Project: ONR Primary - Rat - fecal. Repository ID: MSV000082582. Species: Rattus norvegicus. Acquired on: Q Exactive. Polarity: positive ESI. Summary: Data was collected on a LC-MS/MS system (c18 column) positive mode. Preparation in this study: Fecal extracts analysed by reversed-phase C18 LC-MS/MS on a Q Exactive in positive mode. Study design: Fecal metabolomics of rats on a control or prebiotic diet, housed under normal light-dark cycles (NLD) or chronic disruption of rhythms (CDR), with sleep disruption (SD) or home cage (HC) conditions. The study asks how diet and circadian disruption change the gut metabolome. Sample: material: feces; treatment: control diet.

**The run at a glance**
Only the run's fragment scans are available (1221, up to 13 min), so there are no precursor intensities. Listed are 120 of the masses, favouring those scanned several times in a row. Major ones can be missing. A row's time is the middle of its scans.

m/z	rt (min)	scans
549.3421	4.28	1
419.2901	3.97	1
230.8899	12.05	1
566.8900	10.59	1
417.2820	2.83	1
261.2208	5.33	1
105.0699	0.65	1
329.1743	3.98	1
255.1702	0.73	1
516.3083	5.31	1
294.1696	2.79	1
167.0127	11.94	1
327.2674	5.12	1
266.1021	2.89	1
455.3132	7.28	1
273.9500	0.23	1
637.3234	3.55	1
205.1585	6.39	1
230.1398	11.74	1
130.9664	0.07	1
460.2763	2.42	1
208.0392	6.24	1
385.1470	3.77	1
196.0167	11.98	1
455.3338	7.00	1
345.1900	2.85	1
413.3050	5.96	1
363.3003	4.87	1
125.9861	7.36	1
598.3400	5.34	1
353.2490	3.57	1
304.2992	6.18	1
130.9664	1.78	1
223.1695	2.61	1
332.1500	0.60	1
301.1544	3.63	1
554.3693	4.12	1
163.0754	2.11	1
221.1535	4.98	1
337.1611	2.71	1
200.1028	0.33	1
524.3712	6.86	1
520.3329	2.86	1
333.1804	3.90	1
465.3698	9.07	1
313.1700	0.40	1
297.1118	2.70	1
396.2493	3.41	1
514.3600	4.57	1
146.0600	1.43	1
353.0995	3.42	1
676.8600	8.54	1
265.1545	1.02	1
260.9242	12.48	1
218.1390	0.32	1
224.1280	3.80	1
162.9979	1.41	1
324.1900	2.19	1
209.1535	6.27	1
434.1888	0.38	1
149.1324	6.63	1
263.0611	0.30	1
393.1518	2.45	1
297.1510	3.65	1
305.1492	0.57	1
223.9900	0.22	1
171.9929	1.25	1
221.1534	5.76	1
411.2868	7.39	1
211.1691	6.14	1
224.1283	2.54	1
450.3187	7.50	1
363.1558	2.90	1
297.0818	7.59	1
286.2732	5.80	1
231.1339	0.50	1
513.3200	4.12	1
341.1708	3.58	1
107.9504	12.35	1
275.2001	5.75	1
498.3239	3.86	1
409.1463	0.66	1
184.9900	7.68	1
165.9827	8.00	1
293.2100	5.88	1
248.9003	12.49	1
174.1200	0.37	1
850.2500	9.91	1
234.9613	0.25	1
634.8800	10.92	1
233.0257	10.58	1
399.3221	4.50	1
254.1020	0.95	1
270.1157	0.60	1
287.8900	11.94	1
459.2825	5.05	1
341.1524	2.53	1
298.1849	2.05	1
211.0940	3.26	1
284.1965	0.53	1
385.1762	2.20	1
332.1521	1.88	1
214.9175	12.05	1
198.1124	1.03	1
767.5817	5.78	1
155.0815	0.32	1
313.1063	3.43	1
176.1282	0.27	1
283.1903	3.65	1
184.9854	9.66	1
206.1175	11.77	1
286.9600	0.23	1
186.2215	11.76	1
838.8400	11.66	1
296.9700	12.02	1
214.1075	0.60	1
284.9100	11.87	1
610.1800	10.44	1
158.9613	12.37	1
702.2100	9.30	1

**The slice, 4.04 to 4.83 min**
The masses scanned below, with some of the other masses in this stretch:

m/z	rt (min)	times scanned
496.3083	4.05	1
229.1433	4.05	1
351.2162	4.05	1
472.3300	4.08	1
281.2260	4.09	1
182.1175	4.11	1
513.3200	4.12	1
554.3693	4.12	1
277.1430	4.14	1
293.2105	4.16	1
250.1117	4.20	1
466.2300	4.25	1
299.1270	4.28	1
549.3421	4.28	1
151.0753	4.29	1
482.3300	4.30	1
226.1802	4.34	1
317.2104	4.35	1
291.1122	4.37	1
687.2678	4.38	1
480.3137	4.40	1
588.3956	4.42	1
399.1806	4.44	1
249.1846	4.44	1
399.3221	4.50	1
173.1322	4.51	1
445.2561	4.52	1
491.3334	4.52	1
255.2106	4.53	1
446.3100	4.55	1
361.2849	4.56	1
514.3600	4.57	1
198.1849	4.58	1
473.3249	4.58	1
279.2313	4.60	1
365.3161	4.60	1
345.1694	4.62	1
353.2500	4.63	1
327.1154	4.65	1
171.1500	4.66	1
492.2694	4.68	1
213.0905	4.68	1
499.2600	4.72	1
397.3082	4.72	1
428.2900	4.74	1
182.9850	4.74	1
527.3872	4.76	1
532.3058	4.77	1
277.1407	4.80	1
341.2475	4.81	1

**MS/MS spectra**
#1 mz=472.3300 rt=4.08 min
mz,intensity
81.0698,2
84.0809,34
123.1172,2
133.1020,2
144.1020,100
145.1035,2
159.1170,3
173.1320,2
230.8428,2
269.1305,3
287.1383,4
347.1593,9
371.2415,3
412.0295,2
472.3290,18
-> Fragments with one fitting formula: 144.1020 C7H14NO2+, 84.0809 C5H10N+. Formula: undetermined. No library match.

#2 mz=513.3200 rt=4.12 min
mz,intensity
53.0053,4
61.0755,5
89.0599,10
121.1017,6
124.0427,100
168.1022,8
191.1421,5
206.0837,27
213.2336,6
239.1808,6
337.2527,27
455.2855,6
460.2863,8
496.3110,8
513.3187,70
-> Fragments with one fitting formula: 121.1017 C9H13+, 89.0599 C4H9O2+, 61.0755 C2H9N2+. Formula: undetermined. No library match.

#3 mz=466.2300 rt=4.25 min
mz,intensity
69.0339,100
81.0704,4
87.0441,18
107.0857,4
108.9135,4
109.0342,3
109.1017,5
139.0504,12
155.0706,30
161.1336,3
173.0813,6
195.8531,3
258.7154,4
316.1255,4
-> Tentatively CC(O)CC(=O)OC(C)CC(=O)OC(C)CC(=O)OC(C)CC(=O)OC(C)CC(=O)O (C20H32O11, [M+NH4]+). Likely class: Carboxylic acids and derivatives.
Structure candidates for C20H32O11 [M+NH4]+, most likely first:
64% CC(O)CC(=O)OC(C)CC(=O)OC(C)CC(=O)OC(C)CC(=O)OC(C)CC(=O)O
36% not listed
Annotated peaks:
m/z 173.0813 C8H13O4+
m/z 155.0706 C8H11O3+
m/z 109.1017 C8H13+
m/z 107.0857 C8H11+
m/z 87.0441 C4H7O2+
m/z 81.0704 C6H9+
m/z 69.0339 C4H5O+

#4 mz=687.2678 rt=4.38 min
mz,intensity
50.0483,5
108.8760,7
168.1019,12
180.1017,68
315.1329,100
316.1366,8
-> Candidate ion formulas, none certain: C39H40N2NaO8+ 0.11. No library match.

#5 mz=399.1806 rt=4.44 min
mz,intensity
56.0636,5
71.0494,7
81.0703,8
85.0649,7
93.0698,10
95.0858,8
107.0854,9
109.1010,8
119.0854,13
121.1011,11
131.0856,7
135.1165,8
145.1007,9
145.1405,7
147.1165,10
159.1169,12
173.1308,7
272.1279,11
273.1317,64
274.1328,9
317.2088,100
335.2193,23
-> Likely formula C18H32O6S ([M+Na]+, ion C18H32NaO6S+). This scan alone may not settle the call.
Annotated peaks:
m/z 335.2193 C18H32NaO4+
m/z 317.2088 C18H30NaO3+
m/z 159.1169 C12H15+
m/z 147.1165 C11H15+
m/z 145.1007 C11H13+
m/z 135.1165 C10H15+
m/z 131.0856 C10H11+
m/z 121.1011 C9H13+
m/z 119.0854 C9H11+
m/z 109.1010 C8H13+
m/z 107.0854 C8H11+
m/z 95.0858 C7H11+
m/z 93.0698 C7H9+
m/z 85.0649 C5H9O+
m/z 81.0703 C6H9+
m/z 71.0494 C4H7O+

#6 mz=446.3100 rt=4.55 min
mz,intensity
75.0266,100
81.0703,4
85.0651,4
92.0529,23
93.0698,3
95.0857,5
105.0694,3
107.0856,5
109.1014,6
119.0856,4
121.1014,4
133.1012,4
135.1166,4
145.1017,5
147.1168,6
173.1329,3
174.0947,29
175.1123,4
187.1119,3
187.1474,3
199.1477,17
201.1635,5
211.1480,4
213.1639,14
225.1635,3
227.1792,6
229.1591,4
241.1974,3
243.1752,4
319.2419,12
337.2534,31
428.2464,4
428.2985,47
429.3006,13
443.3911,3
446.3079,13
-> Tentative composition C27H44NO2S+.
Structure candidates, most likely first:
17% CSCCNC(=O)CCC(C)C1CCC2C3C(O)C(O)C4CC(O)CCC4(C)C3CCC12C as [M+H-2H2O]+
6% CSCCNC(=O)CCC(C)C1CCC2C3C(O)CC4CC(=O)CCC4(C)C3CCC12C as [M+H-H2O]+ (in silico)
77% not listed
Annotated peaks:
m/z 446.3079 C27H44NO2S+ precursor
m/z 428.2985 C27H42NOS+
m/z 337.2534 C24H33O+
m/z 319.2419 C24H31+
m/z 243.1752 C17H23O+
m/z 229.1591 C16H21O+
m/z 227.1792 C17H23+
m/z 213.1639 C16H21+
m/z 201.1635 C15H21+
m/z 199.1477 C15H19+
m/z 175.1123 C12H15O+
m/z 174.0947 C8H16NOS+
m/z 147.1168 C11H15+
m/z 145.1017 C11H13+
m/z 135.1166 C10H15+
m/z 121.1014 C9H13+
m/z 109.1014 C8H13+
m/z 107.0856 C8H11+
m/z 95.0857 C7H11+
m/z 92.0529 C3H10NS+
m/z 85.0651 C5H9O+
m/z 81.0703 C6H9+
m/z 75.0266 C3H7S+

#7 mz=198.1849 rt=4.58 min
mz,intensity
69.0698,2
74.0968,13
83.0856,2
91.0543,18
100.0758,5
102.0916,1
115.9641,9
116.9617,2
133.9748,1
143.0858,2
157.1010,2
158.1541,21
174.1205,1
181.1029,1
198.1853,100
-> Tentative composition C12H24NO+.
Annotated peaks:
m/z 198.1853 C12H24NO+ precursor
m/z 158.1541 C9H20NO+
m/z 102.0916 C5H12NO+
m/z 100.0758 C5H10NO+
m/z 91.0543 C7H7+
m/z 83.0856 C6H11+
m/z 74.0968 C4H12N+
m/z 69.0698 C5H9+

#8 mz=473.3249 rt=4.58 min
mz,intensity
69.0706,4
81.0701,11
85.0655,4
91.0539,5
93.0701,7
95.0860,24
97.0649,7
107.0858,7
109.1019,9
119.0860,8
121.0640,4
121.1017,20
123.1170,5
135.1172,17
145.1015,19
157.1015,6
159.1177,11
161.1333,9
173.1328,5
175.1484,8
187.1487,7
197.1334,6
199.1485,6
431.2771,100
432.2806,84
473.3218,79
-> Tentative composition C27H46NaO5+.
Annotated peaks:
m/z 473.3218 C27H46NaO5+ precursor
m/z 431.2771 C24H40NaO5+
m/z 199.1485 C15H19+
m/z 197.1334 C15H17+
m/z 187.1487 C14H19+
m/z 175.1484 C13H19+
m/z 173.1328 C13H17+
m/z 161.1333 C12H17+
m/z 159.1177 C12H15+
m/z 157.1015 C12H13+
m/z 145.1015 C11H13+
m/z 135.1172 C10H15+
m/z 123.1170 C9H15+
m/z 121.1017 C9H13+
m/z 121.0640 C8H9O+
m/z 119.0860 C9H11+
m/z 109.1019 C8H13+
m/z 107.0858 C8H11+
m/z 97.0649 C6H9O+
m/z 95.0860 C7H11+
m/z 93.0701 C7H9+
m/z 91.0539 C7H7+
m/z 85.0655 C5H9O+
m/z 81.0701 C6H9+
m/z 69.0706 C5H9+

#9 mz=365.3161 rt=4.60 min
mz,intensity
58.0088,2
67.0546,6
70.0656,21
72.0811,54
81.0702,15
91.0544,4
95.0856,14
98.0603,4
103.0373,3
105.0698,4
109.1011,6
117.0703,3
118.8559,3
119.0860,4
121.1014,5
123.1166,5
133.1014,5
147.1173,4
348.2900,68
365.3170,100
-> Tentatively the lipid FA 18:3;O amide of putrescine (C22H40N2O2, [M+H]+).
Annotated peaks:
m/z 365.3170 C22H41N2O2+ precursor
m/z 348.2900 C22H38NO2+
m/z 147.1173 C11H15+
m/z 133.1014 C10H13+
m/z 123.1166 C9H15+
m/z 121.1014 C9H13+
m/z 119.0860 C9H11+
m/z 117.0703 C9H9+
m/z 109.1011 C8H13+
m/z 105.0698 C8H9+
m/z 98.0603 C5H8NO+
m/z 95.0856 C7H11+
m/z 91.0544 C7H7+
m/z 81.0702 C6H9+
m/z 72.0811 C4H10N+
m/z 70.0656 C4H8N+
m/z 67.0546 C5H7+

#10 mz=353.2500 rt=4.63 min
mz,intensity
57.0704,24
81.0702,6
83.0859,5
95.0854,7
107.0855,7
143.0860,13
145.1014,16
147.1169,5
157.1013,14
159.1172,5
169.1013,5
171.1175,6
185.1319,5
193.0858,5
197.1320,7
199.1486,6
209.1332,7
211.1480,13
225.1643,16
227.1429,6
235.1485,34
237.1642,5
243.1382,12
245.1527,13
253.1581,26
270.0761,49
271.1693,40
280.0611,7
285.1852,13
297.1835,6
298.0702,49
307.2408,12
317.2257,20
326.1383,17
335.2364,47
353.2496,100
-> Tentative composition C24H33O2+.
Annotated peaks:
m/z 353.2496 C24H33O2+ precursor
m/z 335.2364 C24H31O+
m/z 317.2257 C24H29+
m/z 285.1852 C19H25O2+
m/z 271.1693 C18H23O2+
m/z 253.1581 C18H21O+
m/z 245.1527 C16H21O2+
m/z 243.1382 C16H19O2+
m/z 237.1642 C18H21+
m/z 235.1485 C18H19+
m/z 227.1429 C16H19O+
m/z 225.1643 C17H21+
m/z 211.1480 C16H19+
m/z 209.1332 C16H17+
m/z 199.1486 C15H19+
m/z 197.1320 C15H17+
m/z 185.1319 C14H17+
m/z 171.1175 C13H15+
m/z 169.1013 C13H13+
m/z 159.1172 C12H15+
m/z 157.1013 C12H13+
m/z 147.1169 C11H15+
m/z 145.1014 C11H13+
m/z 143.0860 C11H11+
m/z 107.0855 C8H11+
m/z 95.0854 C7H11+
m/z 83.0859 C6H11+
m/z 81.0702 C6H9+
m/z 57.0704 C4H9+

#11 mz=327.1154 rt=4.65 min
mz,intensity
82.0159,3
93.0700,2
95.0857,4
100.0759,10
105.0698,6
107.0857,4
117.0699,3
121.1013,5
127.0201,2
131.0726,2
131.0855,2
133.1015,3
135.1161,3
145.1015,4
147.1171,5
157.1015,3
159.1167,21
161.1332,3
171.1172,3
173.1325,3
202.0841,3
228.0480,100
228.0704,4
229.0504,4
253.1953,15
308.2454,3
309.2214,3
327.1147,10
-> Fragments with one fitting formula: 159.1167 C12H15+, 105.0698 C8H9+, 100.0759 C5H10NO+. Candidate ion formulas, none certain: C18H19N2O2S+ 0.08. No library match.

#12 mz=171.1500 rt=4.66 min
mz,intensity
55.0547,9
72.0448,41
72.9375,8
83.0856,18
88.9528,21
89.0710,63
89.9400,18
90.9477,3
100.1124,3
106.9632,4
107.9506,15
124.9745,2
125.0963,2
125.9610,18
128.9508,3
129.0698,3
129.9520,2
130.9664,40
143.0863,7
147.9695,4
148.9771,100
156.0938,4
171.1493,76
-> Tentative composition C9H19N2O+.

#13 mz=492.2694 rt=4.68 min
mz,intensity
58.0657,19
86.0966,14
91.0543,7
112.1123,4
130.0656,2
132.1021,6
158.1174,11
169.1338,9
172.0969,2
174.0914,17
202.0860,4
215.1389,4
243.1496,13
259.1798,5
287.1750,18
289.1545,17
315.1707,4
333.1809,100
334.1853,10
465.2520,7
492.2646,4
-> Tentative composition C25H38N3O7+.
Annotated peaks:
m/z 333.1809 C18H25N2O4+
m/z 315.1707 C18H23N2O3+
m/z 289.1545 C16H21N2O3+
m/z 287.1750 C17H23N2O2+
m/z 259.1798 C16H23N2O+
m/z 243.1496 C15H19N2O+
m/z 215.1389 C10H19N2O3+
m/z 174.0914 C11H12NO+
m/z 169.1338 C9H17N2O+
m/z 158.1174 C8H16NO2+
m/z 132.1021 C6H14NO2+
m/z 112.1123 C7H14N+
m/z 91.0543 C7H7+
m/z 86.0966 C5H12N+
m/z 58.0657 C3H8N+

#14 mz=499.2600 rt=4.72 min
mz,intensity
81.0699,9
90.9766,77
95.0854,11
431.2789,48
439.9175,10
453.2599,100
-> Fragments with one fitting formula: 95.0854 C7H11+, 81.0699 C6H9+. Formula: undetermined. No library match.

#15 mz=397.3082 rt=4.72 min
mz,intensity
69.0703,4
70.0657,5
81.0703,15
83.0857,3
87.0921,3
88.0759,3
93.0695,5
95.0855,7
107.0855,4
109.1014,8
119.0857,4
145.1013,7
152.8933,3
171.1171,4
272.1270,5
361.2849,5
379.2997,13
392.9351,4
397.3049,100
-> Fragments with one fitting formula: 171.1171 C13H15+, 145.1013 C11H13+, 119.0857 C9H11+, 109.1014 C8H13+, 107.0855 C8H11+, 95.0855 C7H11+, 93.0695 C7H9+, 88.0759 C4H10NO+, 87.0921 C4H11N2+, 83.0857 C6H11+, 81.0703 C6H9+, 70.0657 C4H8N+, 69.0703 C5H9+. Formula: undetermined. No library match.

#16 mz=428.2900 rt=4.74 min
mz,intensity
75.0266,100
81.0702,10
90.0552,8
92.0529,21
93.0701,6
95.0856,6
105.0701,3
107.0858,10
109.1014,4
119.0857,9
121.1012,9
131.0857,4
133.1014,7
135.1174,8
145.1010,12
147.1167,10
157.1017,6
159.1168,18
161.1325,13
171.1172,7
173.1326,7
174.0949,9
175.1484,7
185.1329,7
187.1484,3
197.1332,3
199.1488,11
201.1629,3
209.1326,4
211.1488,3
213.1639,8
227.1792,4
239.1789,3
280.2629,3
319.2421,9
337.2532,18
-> Fragments with one fitting formula: 173.1326 C13H17+, 171.1172 C13H15+, 161.1325 C12H17+, 159.1168 C12H15+, 157.1017 C12H13+, 147.1167 C11H15+, 145.1010 C11H13+, 135.1174 C10H15+, 133.1014 C10H13+, 121.1012 C9H13+, 119.0857 C9H11+, 107.0858 C8H11+, 95.0856 C7H11+, 93.0701 C7H9+, 90.0552 C3H8NO2+, 81.0702 C6H9+. Formula: undetermined. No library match.

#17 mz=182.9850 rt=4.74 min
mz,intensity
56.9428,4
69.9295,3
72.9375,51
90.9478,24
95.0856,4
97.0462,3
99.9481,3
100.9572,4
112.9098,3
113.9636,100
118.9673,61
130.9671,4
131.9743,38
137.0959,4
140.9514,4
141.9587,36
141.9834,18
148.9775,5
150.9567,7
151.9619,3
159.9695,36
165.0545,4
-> Reads as inorganic or metal-containing ion.

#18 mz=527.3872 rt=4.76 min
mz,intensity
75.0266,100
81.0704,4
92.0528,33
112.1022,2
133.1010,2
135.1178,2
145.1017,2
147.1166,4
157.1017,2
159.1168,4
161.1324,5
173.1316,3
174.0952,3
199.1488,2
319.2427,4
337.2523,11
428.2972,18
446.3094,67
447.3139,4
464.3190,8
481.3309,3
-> Tentative composition C29H55N2O4S+. This scan alone may not settle the call.
Annotated peaks:
m/z 464.3190 C27H46NO3S+
m/z 446.3094 C27H44NO2S+
m/z 428.2972 C27H42NOS+
m/z 337.2523 C16H37N2O3S+
m/z 319.2427 C16H35N2O2S+
m/z 161.1324 C12H17+
m/z 159.1168 C12H15+
m/z 92.0528 C3H10NS+
m/z 75.0266 C3H7S+

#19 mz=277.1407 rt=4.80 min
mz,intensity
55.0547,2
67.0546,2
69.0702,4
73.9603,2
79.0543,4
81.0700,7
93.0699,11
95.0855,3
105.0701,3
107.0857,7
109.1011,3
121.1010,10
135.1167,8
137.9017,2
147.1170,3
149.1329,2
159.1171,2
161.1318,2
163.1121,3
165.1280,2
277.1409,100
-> Likely formula C14H22O4 ([M+Na]+, ion C14H22NaO4+).
Annotated peaks:
m/z 277.1409 C14H22NaO4+ precursor
m/z 165.1280 C11H17O+
m/z 163.1121 C11H15O+
m/z 161.1318 C12H17+
m/z 159.1171 C12H15+
m/z 149.1329 C11H17+
m/z 147.1170 C11H15+
m/z 135.1167 C10H15+
m/z 121.1010 C9H13+
m/z 109.1011 C8H13+
m/z 107.0857 C8H11+
m/z 105.0701 C8H9+
m/z 95.0855 C7H11+
m/z 93.0699 C7H9+
m/z 81.0700 C6H9+
m/z 79.0543 C6H7+
m/z 69.0702 C5H9+
m/z 67.0546 C5H7+
m/z 55.0547 C4H7+

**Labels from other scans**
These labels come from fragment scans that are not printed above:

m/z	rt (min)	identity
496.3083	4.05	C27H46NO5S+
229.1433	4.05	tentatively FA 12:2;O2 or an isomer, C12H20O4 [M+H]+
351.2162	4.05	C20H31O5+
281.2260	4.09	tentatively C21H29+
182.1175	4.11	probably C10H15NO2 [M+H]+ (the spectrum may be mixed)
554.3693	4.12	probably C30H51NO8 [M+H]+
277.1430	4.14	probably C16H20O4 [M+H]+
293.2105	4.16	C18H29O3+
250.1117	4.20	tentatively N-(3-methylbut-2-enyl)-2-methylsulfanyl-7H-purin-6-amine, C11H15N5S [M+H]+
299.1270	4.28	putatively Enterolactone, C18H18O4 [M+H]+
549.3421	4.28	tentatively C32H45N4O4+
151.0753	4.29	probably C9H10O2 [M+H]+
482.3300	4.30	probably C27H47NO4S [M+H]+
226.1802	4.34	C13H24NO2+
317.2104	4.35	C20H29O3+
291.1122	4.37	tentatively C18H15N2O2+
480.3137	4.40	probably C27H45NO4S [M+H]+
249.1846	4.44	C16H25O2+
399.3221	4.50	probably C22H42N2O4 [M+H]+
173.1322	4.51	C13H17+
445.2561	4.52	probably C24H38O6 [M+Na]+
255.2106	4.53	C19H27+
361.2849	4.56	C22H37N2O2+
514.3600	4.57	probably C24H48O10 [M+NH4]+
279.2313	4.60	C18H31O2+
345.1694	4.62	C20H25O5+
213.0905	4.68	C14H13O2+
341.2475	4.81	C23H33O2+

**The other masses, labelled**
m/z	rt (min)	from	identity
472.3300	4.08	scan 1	unassigned
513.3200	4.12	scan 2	unassigned
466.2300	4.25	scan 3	tentatively CC(O)CC(=O)OC(C)CC(=O)OC(C)CC(=O)OC(C)CC(=O)OC(C)CC(=O)O, C20H32O11 [M+NH4]+
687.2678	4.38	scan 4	unassigned
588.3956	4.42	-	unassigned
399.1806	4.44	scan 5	probably C18H32O6S [M+Na]+
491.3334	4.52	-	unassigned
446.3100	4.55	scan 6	tentatively C27H44NO2S+
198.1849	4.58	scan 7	tentatively C12H24NO+
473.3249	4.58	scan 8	tentatively C27H46NaO5+
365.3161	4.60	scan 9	tentatively FA 18:3;O amide of putrescine, C22H40N2O2 [M+H]+
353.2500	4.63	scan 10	tentatively C24H33O2+
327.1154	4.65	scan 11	unassigned
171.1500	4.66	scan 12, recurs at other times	tentatively C9H19N2O+ (perhaps background, or a peak's tail)
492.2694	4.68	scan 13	tentatively C25H38N3O7+
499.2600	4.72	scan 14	unassigned
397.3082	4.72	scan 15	unassigned
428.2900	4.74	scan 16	unassigned
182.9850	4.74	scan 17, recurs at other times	probably an inorganic or metal-containing ion (perhaps background, or a peak's tail)
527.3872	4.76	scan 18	tentatively C29H55N2O4S+
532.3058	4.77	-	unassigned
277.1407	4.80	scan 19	probably C14H22O4 [M+Na]+